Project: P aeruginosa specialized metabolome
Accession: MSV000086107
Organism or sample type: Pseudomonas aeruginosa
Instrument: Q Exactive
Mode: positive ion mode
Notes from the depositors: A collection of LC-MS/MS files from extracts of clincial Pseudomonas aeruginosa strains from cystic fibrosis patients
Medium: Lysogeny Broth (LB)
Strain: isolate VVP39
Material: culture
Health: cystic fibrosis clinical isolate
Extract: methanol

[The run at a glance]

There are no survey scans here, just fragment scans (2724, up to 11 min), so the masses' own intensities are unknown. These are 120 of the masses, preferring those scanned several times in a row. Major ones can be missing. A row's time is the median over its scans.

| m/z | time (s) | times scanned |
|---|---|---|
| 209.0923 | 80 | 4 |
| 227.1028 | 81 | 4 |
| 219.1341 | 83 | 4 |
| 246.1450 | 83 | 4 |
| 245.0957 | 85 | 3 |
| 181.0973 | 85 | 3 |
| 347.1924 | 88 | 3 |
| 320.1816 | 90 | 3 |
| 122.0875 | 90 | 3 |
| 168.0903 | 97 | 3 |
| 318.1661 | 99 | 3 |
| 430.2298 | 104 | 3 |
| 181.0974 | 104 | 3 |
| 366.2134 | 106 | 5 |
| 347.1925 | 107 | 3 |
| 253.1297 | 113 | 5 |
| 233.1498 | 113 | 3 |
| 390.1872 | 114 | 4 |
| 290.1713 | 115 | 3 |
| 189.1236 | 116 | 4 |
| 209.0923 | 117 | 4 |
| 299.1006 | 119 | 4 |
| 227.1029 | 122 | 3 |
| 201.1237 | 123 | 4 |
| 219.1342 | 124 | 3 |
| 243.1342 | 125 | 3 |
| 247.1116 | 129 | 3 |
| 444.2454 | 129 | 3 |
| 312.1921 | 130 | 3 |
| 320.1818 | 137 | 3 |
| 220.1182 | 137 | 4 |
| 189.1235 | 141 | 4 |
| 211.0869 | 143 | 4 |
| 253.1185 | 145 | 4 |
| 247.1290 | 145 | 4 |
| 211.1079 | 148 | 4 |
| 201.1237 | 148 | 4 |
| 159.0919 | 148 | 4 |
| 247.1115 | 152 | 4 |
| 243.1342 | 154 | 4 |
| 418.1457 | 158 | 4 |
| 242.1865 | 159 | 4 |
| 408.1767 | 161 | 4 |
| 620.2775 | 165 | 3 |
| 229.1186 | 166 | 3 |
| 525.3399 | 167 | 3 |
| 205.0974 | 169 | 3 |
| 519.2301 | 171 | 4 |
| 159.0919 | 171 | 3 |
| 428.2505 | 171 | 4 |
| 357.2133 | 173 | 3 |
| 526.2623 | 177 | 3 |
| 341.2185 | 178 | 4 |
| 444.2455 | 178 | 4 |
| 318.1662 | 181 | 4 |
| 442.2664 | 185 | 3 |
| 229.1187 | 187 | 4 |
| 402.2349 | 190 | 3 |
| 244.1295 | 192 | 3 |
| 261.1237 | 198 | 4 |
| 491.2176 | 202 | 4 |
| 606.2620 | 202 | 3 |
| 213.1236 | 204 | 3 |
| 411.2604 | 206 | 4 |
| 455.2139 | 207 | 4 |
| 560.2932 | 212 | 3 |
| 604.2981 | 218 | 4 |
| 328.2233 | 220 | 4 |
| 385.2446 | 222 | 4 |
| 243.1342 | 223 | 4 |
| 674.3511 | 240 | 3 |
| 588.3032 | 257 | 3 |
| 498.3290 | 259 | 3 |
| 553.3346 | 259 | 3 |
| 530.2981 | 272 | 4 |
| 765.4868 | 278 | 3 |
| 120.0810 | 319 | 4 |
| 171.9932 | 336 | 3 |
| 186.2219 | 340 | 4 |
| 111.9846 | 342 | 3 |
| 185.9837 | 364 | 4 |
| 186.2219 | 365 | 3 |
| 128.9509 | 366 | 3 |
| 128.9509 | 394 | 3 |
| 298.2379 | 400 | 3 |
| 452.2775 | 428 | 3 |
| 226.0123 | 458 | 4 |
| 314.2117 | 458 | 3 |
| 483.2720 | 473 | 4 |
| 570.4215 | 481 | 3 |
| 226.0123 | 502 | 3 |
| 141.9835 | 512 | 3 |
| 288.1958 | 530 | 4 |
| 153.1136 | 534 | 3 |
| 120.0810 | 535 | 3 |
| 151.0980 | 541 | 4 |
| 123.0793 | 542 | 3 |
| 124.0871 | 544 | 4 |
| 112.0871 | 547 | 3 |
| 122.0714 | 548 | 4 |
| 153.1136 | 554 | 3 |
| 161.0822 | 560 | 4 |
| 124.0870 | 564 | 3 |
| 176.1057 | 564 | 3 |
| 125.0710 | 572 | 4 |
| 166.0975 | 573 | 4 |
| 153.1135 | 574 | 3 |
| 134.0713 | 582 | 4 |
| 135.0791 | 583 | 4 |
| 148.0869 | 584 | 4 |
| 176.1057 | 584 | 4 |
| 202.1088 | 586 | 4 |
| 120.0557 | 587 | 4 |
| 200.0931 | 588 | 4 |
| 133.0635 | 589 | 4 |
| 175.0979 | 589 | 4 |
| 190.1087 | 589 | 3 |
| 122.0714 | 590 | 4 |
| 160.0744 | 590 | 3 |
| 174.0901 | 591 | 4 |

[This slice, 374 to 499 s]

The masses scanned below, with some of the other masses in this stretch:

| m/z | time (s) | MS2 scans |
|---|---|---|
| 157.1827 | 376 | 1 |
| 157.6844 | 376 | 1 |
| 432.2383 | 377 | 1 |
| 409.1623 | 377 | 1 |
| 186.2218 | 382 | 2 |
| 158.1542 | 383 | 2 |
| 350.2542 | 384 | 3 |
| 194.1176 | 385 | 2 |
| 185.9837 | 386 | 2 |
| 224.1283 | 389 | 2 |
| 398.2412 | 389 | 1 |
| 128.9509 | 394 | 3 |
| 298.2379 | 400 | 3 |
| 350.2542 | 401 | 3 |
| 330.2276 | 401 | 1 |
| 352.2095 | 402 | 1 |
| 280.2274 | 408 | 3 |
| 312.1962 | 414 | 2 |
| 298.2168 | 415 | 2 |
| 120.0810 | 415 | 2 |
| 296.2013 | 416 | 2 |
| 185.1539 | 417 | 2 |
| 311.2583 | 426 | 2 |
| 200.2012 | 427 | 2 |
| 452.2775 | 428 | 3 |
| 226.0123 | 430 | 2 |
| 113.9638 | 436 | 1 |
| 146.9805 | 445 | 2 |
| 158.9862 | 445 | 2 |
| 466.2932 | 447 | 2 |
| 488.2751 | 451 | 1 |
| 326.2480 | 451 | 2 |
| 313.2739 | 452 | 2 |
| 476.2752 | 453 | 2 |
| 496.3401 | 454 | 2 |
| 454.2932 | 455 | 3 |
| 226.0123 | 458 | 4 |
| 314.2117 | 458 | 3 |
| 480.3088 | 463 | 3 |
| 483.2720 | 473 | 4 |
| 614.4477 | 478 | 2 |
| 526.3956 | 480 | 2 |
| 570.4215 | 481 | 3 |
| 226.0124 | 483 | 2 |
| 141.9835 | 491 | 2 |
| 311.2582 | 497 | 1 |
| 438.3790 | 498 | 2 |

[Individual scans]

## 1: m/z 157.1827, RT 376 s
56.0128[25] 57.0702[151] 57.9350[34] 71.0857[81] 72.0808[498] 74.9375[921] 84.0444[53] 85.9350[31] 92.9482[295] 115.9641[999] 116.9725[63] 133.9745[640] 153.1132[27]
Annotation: No confident formula. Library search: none.

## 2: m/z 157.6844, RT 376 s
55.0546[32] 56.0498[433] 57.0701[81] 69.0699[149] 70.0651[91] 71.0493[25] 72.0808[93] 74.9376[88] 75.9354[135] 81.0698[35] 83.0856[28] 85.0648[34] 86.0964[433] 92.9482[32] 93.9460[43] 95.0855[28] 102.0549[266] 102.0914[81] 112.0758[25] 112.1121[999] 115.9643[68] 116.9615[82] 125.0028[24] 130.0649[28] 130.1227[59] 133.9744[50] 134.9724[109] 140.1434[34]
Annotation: No confident formula. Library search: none.

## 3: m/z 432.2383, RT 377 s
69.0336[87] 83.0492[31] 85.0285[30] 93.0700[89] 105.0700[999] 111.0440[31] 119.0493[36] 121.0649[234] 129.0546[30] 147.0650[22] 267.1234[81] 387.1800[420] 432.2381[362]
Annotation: Ion formula probably C24H34NO6+.
Peak formulas, by exact mass: 69.0336 = C4H5O+; 93.0700 = C7H9+; 105.0700 = C8H9+; 121.0649 = C8H9O+; 267.1234 = C14H19O5+ loss of C10H15NO; 387.1800 = C22H27O6+ loss of C2H7N; 432.2381 = C24H34NO6+ (precursor)

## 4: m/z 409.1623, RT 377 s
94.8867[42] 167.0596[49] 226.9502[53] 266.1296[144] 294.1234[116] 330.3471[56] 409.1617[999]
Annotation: Ion formula probably C22H26NaO6+.
Peak formulas, by exact mass: 266.1296 = C18H18O2+•; 294.1234 = C17H19NaO3+•; 409.1617 = C22H26NaO6+ (precursor)
Ranked candidates for C22H26O6 [M+Na]+: Tofogliflozin, CCc1ccc(Cc2ccc3c(c2)C2(OC3)OC(CO)C(O)C(O)C2O)cc1, p=18%; something else, p=82%

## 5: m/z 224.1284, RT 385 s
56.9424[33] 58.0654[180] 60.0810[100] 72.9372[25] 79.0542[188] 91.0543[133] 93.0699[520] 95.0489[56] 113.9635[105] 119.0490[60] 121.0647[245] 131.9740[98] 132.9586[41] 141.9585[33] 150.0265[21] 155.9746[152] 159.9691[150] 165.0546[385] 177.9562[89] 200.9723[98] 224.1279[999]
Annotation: Composition C12H18NO3+; not identified further.
Peak formulas, by exact mass: 58.0654 = C3H8N+ loss of C9H10O3; 60.0810 = C3H10N+ loss of C9H8O3; 79.0542 = C6H7+ loss of C6H11NO3; 91.0543 = C7H7+ loss of C5H11NO3; 93.0699 = C7H9+ loss of C5H9NO3; 95.0489 = C6H7O+ loss of C6H11NO2; 119.0490 = C8H7O+ loss of C4H11NO2; 121.0647 = C8H9O+ loss of C4H9NO2; 165.0546 = C9H9O3+ loss of C3H9N; 224.1279 = C12H18NO3+ (precursor)

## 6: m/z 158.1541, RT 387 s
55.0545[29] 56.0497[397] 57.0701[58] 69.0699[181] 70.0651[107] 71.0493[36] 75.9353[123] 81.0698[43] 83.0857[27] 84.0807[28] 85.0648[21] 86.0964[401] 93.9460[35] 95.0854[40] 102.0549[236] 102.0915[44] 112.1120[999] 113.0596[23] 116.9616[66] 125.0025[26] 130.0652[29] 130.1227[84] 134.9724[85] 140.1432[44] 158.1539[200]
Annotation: Likely formula C9H19NO ([M+H]+, ion C9H20NO+).
Peak formulas, by exact mass: 56.0497 = C3H6N+ loss of C6H14O; 57.0701 = C4H9+ loss of C5H11NO; 69.0699 = C5H9+ loss of C4H11NO; 70.0651 = C4H8N+ loss of C5H12O; 81.0698 = C6H9+; 86.0964 = C5H12N+ loss of C4H8O; 95.0854 = C7H11+; 102.0915 = C5H12NO+ loss of C4H8; 112.1120 = C7H14N+ loss of C2H6O; 130.1227 = C7H16NO+ loss of C2H4; 140.1432 = C9H18N+ loss of H2O; 158.1539 = C9H20NO+ (precursor)

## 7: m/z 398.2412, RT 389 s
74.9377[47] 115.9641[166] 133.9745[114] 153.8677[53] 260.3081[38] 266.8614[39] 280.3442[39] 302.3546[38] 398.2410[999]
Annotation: Composition C21H33N3NaO3+; not identified further. This ion alone may not settle the call.

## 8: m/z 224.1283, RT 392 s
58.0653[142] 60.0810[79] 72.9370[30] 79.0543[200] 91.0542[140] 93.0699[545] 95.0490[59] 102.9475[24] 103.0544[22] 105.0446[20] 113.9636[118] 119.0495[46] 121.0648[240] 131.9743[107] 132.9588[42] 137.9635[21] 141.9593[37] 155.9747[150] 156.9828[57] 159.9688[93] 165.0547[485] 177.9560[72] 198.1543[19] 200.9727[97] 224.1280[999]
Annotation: Composition C12H18NO3+; not identified further.
Peak formulas, by exact mass: 58.0653 = C3H8N+ loss of C9H10O3; 60.0810 = C3H10N+ loss of C9H8O3; 79.0543 = C6H7+ loss of C6H11NO3; 91.0542 = C7H7+ loss of C5H11NO3; 93.0699 = C7H9+ loss of C5H9NO3; 95.0490 = C6H7O+ loss of C6H11NO2; 103.0544 = C8H7+ loss of C4H11NO3; 119.0495 = C8H7O+ loss of C4H11NO2; 121.0648 = C8H9O+ loss of C4H9NO2; 165.0547 = C9H9O3+ loss of C3H9N; 224.1280 = C12H18NO3+ (precursor)

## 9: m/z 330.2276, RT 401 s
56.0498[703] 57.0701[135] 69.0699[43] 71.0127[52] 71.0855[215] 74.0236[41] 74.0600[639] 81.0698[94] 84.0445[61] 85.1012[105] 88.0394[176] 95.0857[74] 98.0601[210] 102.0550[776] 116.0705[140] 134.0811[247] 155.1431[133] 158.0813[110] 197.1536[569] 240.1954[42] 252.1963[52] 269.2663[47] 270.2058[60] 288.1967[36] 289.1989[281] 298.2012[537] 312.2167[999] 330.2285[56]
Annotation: Tentatively methyl (2S)-4-hydroxy-2-(3-oxododecanoylamino)butanoate, CCCCCCCCCC(=O)CC(=O)NC(CCO)C(=O)OC (C17H31NO5, [M+H]+).
Peak formulas, by exact mass: 56.0498 = C3H6N+; 57.0701 = C4H9+; 69.0699 = C5H9+; 71.0127 = C3H3O2+; 71.0855 = C5H11+; 74.0236 = C2H4NO2+; 74.0600 = C3H8NO+; 81.0698 = C6H9+; 84.0445 = C4H6NO+; 85.1012 = C6H13+; 88.0394 = C3H6NO2+; 95.0857 = C7H11+; 98.0601 = C5H8NO+; 102.0550 = C4H8NO2+; 116.0705 = C5H10NO2+; 134.0811 = C5H12NO3+ loss of C12H20O2; 155.1431 = C10H19O+ loss of C7H13NO4; 158.0813 = C7H12NO3+ loss of C10H20O2; 197.1536 = C12H21O2+ loss of C5H11NO3; 240.1954 = C14H26NO2+ loss of C3H6O3; 252.1963 = C15H26NO2+ loss of C2H6O3; 270.2058 = C15H28NO3+ loss of C2H4O2; 298.2012 = C16H28NO4+ loss of CH4O; 312.2167 = C17H30NO4+ loss of H2O; 330.2285 = C17H32NO5+ (precursor)
Ranked candidates for C17H31NO5 [M+H]+: methyl (2S)-4-hydroxy-2-(3-oxododecanoylamino)butanoate, CCCCCCCCCC(=O)CC(=O)NC(CCO)C(=O)OC, p=59%; 4-hydroxy-2-(3-oxotridecanoylamino)butanoic acid, CCCCCCCCCCC(=O)CC(=O)NC(CCO)C(=O)O, p=7%; something else, p=34%

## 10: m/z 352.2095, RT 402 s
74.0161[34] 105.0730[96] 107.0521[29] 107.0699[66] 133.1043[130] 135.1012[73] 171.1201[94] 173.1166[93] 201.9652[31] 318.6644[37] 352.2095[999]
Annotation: Elutes with scan 9, and together they fit one molecule, C17H31NO5, as [M+H]+ there and [M+Na]+ here. So this ion is probably C17H31NNaO5+.

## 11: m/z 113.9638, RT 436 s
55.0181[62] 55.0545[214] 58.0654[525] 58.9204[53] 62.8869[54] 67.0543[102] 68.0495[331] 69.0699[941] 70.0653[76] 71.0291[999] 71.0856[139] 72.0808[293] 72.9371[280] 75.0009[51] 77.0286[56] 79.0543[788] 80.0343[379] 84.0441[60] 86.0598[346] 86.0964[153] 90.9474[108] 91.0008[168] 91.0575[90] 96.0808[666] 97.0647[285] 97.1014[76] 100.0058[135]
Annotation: No confident formula. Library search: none.

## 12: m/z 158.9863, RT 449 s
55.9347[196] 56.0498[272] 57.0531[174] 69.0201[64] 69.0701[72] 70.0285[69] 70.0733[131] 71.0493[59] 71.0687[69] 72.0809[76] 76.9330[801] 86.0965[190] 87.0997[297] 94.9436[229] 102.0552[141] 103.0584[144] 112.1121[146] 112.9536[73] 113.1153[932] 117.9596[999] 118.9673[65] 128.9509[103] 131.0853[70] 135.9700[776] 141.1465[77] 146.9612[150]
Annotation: Reads as inorganic or metal-containing ion. This scan alone may not settle the call.

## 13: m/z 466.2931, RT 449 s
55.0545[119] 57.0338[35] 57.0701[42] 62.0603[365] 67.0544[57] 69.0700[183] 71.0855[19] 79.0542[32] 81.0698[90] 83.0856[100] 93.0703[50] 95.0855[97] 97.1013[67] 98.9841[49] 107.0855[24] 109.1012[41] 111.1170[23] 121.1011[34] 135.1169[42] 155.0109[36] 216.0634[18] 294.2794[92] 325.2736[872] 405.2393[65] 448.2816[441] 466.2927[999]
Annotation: [M+H]+ of LPE 17:1, C22H44NO7P (rule-based lipid annotation). The chain is known only by its carbons and double bonds.
Peak formulas, by exact mass: 55.0545 = C4H7+; 57.0338 = C3H5O+; 57.0701 = C4H9+; 62.0603 = C2H8NO+; 67.0544 = C5H7+; 69.0700 = C5H9+; 81.0698 = C6H9+; 83.0856 = C6H11+; 93.0703 = C7H9+; 95.0855 = C7H11+; 97.1013 = C7H13+; 98.9841 = H4O4P+; 109.1012 = C8H13+; 135.1169 = C10H15+; 155.0109 = C3H8O5P+; 294.2794 = C19H36NO+ loss of C3H9O6P; 325.2736 = C20H37O3+ loss of C2H8NO4P; 405.2393 = C20H38O6P+ loss of C2H7NO; 448.2816 = C22H43NO6P+ loss of H2O; 466.2927 = C22H45NO7P+ (precursor)

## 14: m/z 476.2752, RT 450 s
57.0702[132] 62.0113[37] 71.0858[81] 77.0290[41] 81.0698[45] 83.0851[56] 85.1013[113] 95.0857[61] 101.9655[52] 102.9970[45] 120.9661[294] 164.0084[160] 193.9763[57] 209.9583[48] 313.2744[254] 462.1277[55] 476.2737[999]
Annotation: Composition C21H44NNaO7P+; not identified further.
Peak formulas, by exact mass: 57.0702 = C4H9+; 71.0858 = C5H11+; 81.0698 = C6H9+; 83.0851 = C6H11+; 85.1013 = C6H13+; 95.0857 = C7H11+; 164.0084 = C2H8NNaO4P+; 313.2744 = C19H37O3+ loss of C2H7NNaO4P; 476.2737 = C21H44NNaO7P+ (precursor)

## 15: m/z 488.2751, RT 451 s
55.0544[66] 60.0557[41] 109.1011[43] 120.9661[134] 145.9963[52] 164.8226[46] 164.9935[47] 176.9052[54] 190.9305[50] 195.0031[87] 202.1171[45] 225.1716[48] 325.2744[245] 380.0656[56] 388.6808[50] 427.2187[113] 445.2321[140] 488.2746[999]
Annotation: Elutes with scan 13, and together they fit one molecule, C22H44NO7P, as [M+H]+ there and [M+Na]+ here. Lipid LPE 17:1 (C22H44NO7P, [M+Na]+); chains and positions are not fixed.

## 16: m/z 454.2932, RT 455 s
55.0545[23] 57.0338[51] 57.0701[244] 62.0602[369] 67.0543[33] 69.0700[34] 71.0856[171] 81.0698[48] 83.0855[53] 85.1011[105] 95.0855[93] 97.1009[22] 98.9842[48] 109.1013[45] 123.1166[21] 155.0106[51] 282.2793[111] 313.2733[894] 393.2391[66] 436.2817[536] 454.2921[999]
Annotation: Level 3: LPE 16:0 | C21H44NO7P | [M+H]+.
Peak formulas, by exact mass: 57.0338 = C3H5O+; 57.0701 = C4H9+; 62.0602 = C2H8NO+; 71.0856 = C5H11+; 81.0698 = C6H9+; 83.0855 = C6H11+; 85.1011 = C6H13+; 95.0855 = C7H11+; 98.9842 = H4O4P+; 109.1013 = C8H13+; 155.0106 = C3H8O5P+; 282.2793 = C18H36NO+ loss of C3H9O6P; 313.2733 = C19H37O3+ loss of C2H8NO4P; 393.2391 = C19H38O6P+ loss of C2H7NO; 436.2817 = C21H43NO6P+ loss of H2O; 454.2921 = C21H45NO7P+ (precursor)

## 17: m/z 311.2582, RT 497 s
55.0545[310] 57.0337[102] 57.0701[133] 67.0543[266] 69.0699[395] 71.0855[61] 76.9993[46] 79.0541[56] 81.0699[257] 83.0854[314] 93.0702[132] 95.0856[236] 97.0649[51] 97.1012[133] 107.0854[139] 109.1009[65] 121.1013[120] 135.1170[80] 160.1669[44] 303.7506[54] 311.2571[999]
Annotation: Likely formula C19H36O4 ([M+H-H2O]+, ion C19H35O3+).
Peak formulas, by exact mass: 55.0545 = C4H7+; 57.0337 = C3H5O+; 57.0701 = C4H9+; 67.0543 = C5H7+; 69.0699 = C5H9+; 71.0855 = C5H11+; 79.0541 = C6H7+; 81.0699 = C6H9+; 83.0854 = C6H11+; 93.0702 = C7H9+; 95.0856 = C7H11+; 97.0649 = C6H9O+; 97.1012 = C7H13+; 107.0854 = C8H11+; 109.1009 = C8H13+; 121.1013 = C9H13+ loss of C10H22O3; 135.1170 = C10H15+ loss of C9H20O3; 311.2571 = C19H35O3+ (precursor)

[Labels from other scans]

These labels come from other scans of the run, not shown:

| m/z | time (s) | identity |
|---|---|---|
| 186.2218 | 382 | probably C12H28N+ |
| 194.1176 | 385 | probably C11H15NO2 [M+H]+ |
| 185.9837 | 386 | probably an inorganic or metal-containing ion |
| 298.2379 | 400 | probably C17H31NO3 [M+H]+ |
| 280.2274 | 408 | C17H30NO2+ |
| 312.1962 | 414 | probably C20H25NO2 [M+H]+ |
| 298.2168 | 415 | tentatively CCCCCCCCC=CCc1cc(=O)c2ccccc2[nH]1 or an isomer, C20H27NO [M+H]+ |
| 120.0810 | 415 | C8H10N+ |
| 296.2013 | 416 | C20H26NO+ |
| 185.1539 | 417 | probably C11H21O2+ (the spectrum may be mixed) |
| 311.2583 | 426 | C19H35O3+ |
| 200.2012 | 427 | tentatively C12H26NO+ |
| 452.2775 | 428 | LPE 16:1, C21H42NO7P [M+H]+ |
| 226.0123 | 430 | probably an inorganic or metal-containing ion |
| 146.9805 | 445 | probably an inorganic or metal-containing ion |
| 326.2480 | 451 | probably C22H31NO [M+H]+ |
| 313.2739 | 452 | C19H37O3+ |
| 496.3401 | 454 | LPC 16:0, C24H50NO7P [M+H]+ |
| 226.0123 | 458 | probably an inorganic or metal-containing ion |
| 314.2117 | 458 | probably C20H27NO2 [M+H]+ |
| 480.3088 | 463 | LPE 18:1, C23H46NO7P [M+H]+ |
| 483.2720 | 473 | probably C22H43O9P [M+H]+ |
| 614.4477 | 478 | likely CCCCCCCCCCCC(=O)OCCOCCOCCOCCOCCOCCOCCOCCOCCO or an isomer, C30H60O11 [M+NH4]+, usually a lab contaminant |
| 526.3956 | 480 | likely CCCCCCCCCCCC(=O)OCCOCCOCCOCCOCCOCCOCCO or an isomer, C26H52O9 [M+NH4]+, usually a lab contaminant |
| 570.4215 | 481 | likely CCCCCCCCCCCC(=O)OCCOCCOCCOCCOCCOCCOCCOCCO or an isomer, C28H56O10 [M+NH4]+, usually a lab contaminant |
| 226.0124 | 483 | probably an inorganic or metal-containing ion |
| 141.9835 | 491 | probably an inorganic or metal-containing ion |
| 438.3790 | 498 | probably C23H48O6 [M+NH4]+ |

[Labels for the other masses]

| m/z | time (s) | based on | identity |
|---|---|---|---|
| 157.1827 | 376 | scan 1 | no label |
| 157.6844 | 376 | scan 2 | no label |
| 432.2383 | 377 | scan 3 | tentatively C24H34NO6+ |
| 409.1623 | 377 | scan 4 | tentatively C22H26NaO6+ |
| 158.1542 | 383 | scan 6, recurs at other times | probably C9H19NO [M+H]+ (perhaps background, or a peak's tail) |
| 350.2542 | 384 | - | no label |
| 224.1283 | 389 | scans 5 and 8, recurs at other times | C12H18NO3+ (perhaps background, or a peak's tail) |
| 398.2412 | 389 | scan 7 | probably C21H33N3NaO3+ |
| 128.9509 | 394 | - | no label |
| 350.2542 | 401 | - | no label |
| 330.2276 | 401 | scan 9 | tentatively methyl (2S)-4-hydroxy-2-(3-oxododecanoylamino)butanoate, C17H31NO5 [M+H]+ |
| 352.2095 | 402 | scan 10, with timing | probably [M+Na]+ of the molecule that gives 330.2276 (C17H31NO5) |
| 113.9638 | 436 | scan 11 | no label |
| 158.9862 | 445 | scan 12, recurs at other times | probably an inorganic or metal-containing ion (perhaps background, or a peak's tail) |
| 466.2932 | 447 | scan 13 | LPE 17:1, C22H44NO7P [M+H]+ |
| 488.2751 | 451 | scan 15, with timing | probably [M+Na]+ of the molecule that gives 466.2932 (LPE 17:1) |
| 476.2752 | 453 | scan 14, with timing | probably [M+Na]+ of the molecule that gives 454.2932 (LPE 16:0) |
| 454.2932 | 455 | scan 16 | LPE 16:0, C21H44NO7P [M+H]+ |
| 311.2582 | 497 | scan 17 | probably C19H36O4 [M+H-H2O]+ |

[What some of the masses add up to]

- At 401 s, 2 masses probably come from one molecule, tentatively methyl (2S)-4-hydroxy-2-(3-oxododecanoylamino)butanoate (C17H31NO5): 330.2276 [M+H]+ and 352.2095 [M+Na]+.
- At 447 s, 2 masses probably come from one molecule, LPE 17:1 (C22H44NO7P): 466.2932 [M+H]+ and 488.2751 [M+Na]+.
- At 455 s, 2 masses probably come from one molecule, LPE 16:0 (C21H44NO7P): 454.2932 [M+H]+ and 476.2752 [M+Na]+.